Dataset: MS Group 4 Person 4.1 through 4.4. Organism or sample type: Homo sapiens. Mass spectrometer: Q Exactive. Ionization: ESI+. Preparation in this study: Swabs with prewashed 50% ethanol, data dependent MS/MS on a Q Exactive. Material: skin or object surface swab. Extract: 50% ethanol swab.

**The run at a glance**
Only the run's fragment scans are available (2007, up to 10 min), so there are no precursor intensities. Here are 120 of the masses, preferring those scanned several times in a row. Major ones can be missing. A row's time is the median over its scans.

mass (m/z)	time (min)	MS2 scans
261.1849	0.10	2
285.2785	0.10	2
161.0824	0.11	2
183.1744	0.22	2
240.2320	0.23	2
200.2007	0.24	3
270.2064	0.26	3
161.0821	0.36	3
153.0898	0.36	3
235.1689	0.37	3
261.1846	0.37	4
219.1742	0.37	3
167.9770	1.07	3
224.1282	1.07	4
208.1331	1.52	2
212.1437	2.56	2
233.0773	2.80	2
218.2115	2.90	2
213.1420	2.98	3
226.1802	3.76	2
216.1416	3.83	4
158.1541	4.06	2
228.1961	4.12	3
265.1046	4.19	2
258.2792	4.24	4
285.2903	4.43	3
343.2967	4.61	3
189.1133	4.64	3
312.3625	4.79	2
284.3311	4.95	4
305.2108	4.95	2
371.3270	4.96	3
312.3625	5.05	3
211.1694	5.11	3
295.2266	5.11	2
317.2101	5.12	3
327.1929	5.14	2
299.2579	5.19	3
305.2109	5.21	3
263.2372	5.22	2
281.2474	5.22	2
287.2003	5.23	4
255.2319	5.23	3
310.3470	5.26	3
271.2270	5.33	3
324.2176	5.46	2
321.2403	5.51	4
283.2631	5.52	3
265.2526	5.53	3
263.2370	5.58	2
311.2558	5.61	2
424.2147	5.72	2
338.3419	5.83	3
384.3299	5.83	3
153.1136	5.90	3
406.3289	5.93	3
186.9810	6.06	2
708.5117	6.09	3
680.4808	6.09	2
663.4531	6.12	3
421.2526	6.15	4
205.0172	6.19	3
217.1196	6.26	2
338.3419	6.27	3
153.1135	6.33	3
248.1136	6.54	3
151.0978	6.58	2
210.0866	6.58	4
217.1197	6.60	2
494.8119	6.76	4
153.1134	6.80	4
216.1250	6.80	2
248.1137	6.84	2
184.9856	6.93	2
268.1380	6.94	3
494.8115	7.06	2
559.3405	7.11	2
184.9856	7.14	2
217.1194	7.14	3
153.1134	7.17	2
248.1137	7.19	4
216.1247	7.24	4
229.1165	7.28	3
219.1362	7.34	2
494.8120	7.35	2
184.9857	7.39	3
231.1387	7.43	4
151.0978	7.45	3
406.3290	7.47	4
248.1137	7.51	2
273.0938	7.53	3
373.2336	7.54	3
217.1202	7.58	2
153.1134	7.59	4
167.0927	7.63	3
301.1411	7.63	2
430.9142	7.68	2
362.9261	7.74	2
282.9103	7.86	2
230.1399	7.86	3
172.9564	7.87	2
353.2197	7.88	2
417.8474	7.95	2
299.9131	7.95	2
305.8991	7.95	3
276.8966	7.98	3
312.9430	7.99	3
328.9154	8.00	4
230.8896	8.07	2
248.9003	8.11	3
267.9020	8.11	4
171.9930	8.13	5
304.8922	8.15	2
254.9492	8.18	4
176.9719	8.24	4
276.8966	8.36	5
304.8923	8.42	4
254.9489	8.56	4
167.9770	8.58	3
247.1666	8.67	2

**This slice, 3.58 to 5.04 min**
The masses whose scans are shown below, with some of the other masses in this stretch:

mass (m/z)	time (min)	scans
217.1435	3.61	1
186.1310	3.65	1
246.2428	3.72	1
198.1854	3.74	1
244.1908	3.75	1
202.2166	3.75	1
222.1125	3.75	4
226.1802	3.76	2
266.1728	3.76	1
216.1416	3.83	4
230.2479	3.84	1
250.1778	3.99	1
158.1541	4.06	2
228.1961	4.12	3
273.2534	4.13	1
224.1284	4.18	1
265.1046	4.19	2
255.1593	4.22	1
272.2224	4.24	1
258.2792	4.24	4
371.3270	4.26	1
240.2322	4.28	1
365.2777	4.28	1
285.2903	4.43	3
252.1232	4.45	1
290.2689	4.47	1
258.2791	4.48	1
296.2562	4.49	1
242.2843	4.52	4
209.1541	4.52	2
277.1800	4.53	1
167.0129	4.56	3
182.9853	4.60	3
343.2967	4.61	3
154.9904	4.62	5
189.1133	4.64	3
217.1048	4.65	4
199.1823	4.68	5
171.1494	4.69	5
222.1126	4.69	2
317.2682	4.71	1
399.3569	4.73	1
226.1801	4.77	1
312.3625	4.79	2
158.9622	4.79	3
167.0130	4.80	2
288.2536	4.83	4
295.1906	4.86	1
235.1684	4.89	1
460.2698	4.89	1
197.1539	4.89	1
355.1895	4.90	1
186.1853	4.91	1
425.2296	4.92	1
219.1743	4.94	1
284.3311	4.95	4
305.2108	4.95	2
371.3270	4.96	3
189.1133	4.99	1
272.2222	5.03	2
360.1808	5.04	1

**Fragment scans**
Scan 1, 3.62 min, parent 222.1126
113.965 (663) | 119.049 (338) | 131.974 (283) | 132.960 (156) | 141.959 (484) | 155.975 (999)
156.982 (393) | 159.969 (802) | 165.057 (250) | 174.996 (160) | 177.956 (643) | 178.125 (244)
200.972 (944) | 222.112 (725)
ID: Tentative composition C12H16NO3+. This spectrum alone may not be enough to confirm it. Some main peaks are unassigned, so the spectrum may be mixed.

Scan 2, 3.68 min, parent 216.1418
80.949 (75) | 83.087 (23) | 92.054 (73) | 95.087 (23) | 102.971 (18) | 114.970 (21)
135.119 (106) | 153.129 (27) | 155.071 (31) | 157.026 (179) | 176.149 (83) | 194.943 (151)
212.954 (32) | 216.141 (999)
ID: By mass alone: 83.087 C6H11+.

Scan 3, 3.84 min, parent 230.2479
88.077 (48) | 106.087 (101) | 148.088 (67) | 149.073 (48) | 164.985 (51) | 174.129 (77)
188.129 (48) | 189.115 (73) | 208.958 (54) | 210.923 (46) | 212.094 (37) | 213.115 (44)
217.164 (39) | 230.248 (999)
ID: Tentative composition C14H32NO+.

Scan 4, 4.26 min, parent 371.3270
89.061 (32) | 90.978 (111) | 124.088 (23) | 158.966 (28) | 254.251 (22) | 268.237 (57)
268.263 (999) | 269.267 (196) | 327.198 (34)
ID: Composition C21H43N2O3+; not identified further.

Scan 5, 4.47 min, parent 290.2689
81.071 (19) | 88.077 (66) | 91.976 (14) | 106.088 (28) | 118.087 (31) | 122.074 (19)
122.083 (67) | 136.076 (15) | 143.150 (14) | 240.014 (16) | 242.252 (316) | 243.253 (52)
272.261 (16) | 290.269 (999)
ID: Tentative composition C16H36NO3+. Another ion of the same compound would help confirm this.

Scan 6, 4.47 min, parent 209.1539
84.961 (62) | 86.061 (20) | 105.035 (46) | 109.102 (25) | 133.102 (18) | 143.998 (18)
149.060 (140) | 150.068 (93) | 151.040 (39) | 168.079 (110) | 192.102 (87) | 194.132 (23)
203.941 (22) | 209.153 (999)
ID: Tentative composition C13H21O2+. A better scan would help confirm this.

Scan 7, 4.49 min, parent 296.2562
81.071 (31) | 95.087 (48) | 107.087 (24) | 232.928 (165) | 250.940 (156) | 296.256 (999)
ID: Composition C16H35NNaO2+; not identified further. Another ion of the same compound would help confirm this.

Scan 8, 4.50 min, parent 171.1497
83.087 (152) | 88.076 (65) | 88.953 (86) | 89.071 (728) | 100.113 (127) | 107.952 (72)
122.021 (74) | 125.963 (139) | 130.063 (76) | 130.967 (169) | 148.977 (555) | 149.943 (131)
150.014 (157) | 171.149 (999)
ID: Tentative composition C9H19N2O+.

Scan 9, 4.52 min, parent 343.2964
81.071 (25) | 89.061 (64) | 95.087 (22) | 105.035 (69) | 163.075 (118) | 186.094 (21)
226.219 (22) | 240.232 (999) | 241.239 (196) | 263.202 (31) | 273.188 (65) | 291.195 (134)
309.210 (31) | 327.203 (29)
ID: Composition C19H39N2O3+; not identified further. Class: Carboxylic acids and derivatives. A better scan would help confirm this.

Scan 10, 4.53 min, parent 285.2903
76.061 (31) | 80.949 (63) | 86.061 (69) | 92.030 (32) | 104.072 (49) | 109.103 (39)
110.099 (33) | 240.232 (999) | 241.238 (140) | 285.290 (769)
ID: Composition C17H37N2O+; not identified further. A better scan would help confirm this.

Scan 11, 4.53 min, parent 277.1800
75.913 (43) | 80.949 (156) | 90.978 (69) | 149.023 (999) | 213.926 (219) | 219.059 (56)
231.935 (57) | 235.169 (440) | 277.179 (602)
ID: Ranked ion formulas (unconfirmed): C17H25O3+, score 0.71. Neutral losses: C2H2O to 235.169.

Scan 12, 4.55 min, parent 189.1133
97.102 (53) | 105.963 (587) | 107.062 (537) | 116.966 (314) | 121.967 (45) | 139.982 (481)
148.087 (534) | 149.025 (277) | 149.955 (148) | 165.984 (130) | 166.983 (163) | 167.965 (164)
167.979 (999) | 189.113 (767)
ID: Tentative composition C10H13N4+. This spectrum alone may not be enough to confirm it. Some main peaks are unassigned, so the spectrum may be mixed.

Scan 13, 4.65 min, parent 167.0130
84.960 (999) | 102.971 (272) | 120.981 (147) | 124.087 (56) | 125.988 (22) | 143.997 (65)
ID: Likely inorganic or metal-containing ion.

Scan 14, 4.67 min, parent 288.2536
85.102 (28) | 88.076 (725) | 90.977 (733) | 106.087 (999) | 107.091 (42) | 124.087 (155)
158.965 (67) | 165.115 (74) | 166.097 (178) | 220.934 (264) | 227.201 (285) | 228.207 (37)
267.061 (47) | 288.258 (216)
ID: Likely Lauryl diethanolamide, CCCCCCCCCCCC(=O)N(CCO)CCO or a close isomer (C16H33NO3, [M+H]+). Class: Fatty Acyls.
Chance of each structure for C16H33NO3 [M+H]+:
- Lauryl diethanolamide, CCCCCCCCCCCC(=O)N(CCO)CCO, p=0.46
- something else, p=0.54

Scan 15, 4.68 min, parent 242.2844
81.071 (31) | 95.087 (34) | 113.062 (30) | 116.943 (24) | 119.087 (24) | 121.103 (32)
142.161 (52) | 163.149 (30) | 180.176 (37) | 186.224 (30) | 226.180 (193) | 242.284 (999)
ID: Tentative composition C16H36N+. A better scan would help confirm this.

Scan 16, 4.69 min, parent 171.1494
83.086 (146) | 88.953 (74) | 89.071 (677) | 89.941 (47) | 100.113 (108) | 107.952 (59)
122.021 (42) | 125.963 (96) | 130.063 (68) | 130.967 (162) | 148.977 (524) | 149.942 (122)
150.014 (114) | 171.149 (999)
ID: Ion C9H19N2O+, likely [M+H]+ of C9H18N2O; structure open.

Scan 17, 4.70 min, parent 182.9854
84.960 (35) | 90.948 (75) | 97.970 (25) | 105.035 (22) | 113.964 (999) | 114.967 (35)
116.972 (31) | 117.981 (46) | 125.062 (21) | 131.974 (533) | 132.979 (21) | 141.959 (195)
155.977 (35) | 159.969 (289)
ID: Likely inorganic or metal-containing ion.

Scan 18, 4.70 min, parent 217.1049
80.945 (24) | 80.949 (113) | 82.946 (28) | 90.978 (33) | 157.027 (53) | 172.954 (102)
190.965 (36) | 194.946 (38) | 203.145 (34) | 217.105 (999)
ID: Likely inorganic or metal-containing ion.

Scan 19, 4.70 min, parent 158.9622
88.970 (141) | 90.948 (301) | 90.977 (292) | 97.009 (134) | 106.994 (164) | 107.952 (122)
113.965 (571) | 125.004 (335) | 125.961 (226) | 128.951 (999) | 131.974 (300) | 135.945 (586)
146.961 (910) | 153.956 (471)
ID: Likely salt cluster ion.

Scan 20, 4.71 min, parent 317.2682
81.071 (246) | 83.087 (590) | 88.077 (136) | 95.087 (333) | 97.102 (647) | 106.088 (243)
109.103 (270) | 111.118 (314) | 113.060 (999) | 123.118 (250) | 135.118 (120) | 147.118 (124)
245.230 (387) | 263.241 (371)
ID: Tentative composition C18H37O4+. Another ion of the same compound would help confirm this.

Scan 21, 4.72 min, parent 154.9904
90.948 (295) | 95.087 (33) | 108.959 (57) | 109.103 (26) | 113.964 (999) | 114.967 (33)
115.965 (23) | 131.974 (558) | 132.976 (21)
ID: Likely inorganic or metal-containing ion.

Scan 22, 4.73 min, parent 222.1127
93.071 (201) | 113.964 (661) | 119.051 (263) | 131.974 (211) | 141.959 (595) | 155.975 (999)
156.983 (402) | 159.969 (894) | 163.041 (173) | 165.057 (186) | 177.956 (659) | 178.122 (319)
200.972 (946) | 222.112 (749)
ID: Tentative composition C12H16NO3+. This spectrum alone may not be enough to confirm it. Some main peaks are unassigned, so the spectrum may be mixed.

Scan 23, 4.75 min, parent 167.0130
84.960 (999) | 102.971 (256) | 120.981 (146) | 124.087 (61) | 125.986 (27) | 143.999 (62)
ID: Likely inorganic or metal-containing ion.

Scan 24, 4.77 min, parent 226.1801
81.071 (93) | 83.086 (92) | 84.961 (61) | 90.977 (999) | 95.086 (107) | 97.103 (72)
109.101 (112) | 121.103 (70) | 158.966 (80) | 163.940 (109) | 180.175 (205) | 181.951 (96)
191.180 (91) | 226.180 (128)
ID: Tentative composition C13H24NO2+. This spectrum alone may not be enough to confirm it. Some main peaks are unassigned, so the spectrum may be mixed.

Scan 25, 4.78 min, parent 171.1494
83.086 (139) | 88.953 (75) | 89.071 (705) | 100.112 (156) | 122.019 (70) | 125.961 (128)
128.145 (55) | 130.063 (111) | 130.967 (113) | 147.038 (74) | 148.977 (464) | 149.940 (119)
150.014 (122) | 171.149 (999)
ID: Ion C9H19N2O+, likely [M+H]+ of C9H18N2O; structure open.

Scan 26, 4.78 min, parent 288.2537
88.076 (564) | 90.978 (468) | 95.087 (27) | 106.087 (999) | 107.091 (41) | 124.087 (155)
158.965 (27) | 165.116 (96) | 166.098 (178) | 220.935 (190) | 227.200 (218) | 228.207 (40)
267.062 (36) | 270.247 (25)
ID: Tentatively Lauryl diethanolamide, CCCCCCCCCCCC(=O)N(CCO)CCO or a related isomer (C16H33NO3, [M+H]+). A better scan would help confirm this.

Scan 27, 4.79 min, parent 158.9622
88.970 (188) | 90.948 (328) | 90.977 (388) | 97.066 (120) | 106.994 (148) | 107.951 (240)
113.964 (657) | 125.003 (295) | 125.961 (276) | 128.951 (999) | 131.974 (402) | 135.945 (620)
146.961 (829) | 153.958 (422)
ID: Likely salt cluster ion.

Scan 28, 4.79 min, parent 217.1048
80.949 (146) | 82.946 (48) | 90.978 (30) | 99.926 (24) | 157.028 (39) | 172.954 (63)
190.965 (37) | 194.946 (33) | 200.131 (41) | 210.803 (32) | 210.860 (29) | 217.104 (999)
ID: Likely inorganic or metal-containing ion.

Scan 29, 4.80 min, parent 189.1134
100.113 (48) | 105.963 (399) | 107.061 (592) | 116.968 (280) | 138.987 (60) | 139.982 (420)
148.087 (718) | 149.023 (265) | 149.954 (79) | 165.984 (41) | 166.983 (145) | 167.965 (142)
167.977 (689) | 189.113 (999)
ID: Tentative composition C10H13N4+. This spectrum alone may not be enough to confirm it. Some main peaks are unassigned, so the spectrum may be mixed.

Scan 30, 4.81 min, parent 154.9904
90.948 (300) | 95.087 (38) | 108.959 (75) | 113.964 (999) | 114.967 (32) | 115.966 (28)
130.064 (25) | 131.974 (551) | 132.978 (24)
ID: Likely inorganic or metal-containing ion.

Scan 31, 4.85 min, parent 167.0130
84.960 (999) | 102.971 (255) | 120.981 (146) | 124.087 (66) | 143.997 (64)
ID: Likely inorganic or metal-containing ion.

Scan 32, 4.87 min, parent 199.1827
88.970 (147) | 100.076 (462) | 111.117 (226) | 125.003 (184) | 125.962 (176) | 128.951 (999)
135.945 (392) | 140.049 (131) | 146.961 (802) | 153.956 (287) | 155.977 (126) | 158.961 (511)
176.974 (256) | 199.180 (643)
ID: By mass alone: 111.117 C8H15+, 100.076 C5H10NO+.

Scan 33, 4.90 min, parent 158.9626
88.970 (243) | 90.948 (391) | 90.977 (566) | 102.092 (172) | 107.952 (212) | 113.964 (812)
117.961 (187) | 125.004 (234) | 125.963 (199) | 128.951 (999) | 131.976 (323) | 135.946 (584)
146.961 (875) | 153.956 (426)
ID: Likely salt cluster ion.

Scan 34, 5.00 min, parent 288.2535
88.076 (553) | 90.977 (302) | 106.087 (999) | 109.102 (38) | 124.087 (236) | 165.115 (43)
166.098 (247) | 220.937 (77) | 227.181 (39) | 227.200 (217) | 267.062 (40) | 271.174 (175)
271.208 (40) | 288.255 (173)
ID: Tentatively Lauryl diethanolamide, CCCCCCCCCCCC(=O)N(CCO)CCO or a related isomer (C16H33NO3, [M+H]+). Class: Fatty Acyls.

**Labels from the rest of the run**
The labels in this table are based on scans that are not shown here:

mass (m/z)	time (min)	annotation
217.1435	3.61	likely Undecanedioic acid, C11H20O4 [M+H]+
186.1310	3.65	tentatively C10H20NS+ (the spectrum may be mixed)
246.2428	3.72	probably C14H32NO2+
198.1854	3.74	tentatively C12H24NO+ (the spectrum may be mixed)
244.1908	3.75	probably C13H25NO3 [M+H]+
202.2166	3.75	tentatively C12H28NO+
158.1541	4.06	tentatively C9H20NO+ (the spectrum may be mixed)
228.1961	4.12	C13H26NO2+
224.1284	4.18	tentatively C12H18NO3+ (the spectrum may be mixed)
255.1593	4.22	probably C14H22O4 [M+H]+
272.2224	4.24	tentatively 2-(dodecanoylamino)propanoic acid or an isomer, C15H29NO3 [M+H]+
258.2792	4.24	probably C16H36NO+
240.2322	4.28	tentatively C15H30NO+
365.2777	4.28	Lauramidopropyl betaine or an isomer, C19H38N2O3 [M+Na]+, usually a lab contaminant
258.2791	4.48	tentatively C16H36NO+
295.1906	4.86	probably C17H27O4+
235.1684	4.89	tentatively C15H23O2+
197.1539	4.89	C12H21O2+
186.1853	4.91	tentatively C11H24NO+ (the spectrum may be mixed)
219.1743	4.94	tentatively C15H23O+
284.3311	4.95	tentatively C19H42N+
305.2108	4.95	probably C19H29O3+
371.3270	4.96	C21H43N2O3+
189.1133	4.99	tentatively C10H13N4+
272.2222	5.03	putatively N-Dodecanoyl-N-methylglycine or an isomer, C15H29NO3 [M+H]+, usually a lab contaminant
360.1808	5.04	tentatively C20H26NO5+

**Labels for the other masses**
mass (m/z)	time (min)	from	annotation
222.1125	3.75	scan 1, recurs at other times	tentatively C12H16NO3+ (the spectrum may be mixed) (perhaps background, or a peak's tail)
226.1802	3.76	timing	probably [M+H-H2O]+ of the molecule that gives 244.1908 (C13H25NO3)
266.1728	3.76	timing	probably [M+Na]+ of the molecule that gives 244.1908 (C13H25NO3)
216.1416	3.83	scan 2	no label
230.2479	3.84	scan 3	tentatively C14H32NO+
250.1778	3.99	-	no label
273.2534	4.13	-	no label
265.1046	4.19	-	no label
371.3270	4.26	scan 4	C21H43N2O3+
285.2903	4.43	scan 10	probably C17H37N2O+
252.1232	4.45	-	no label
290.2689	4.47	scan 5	tentatively C16H36NO3+
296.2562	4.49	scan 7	probably C16H35NNaO2+
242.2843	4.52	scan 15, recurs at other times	tentatively C16H36N+ (perhaps background, or a peak's tail)
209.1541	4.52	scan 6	tentatively C13H21O2+
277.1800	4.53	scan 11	no label
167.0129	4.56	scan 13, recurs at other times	probably an inorganic or metal-containing ion (perhaps background, or a peak's tail)
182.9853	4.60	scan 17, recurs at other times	probably an inorganic or metal-containing ion (perhaps background, or a peak's tail)
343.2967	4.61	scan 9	probably C19H39N2O3+
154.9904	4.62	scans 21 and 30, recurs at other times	probably an inorganic or metal-containing ion (perhaps background, or a peak's tail)
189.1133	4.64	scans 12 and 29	tentatively C10H13N4+ (the spectrum may be mixed)
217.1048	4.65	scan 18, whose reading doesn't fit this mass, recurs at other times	no label (perhaps background, or a peak's tail)
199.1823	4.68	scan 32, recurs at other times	no label (perhaps background, or a peak's tail)
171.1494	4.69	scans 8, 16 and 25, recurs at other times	probably C9H18N2O [M+H]+ (perhaps background, or a peak's tail)
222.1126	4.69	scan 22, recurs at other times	tentatively C12H16NO3+ (the spectrum may be mixed) (perhaps background, or a peak's tail)
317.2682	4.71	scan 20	tentatively C18H37O4+
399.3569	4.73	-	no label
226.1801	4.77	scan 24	tentatively C13H24NO2+ (the spectrum may be mixed)
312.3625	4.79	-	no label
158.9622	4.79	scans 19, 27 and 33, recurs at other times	probably a salt cluster ion (perhaps background, or a peak's tail)
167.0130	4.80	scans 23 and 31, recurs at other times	probably an inorganic or metal-containing ion (perhaps background, or a peak's tail)
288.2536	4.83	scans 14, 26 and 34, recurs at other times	likely Lauryl diethanolamide or an isomer, C16H33NO3 [M+H]+, usually a lab contaminant (perhaps background, or a peak's tail)
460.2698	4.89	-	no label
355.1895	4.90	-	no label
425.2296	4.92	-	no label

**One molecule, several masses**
- At 3.75 min, 3 masses probably come from one molecule, C13H25NO3: 244.1908 [M+H]+, 266.1728 [M+Na]+ and 226.1802 [M+H-H2O]+.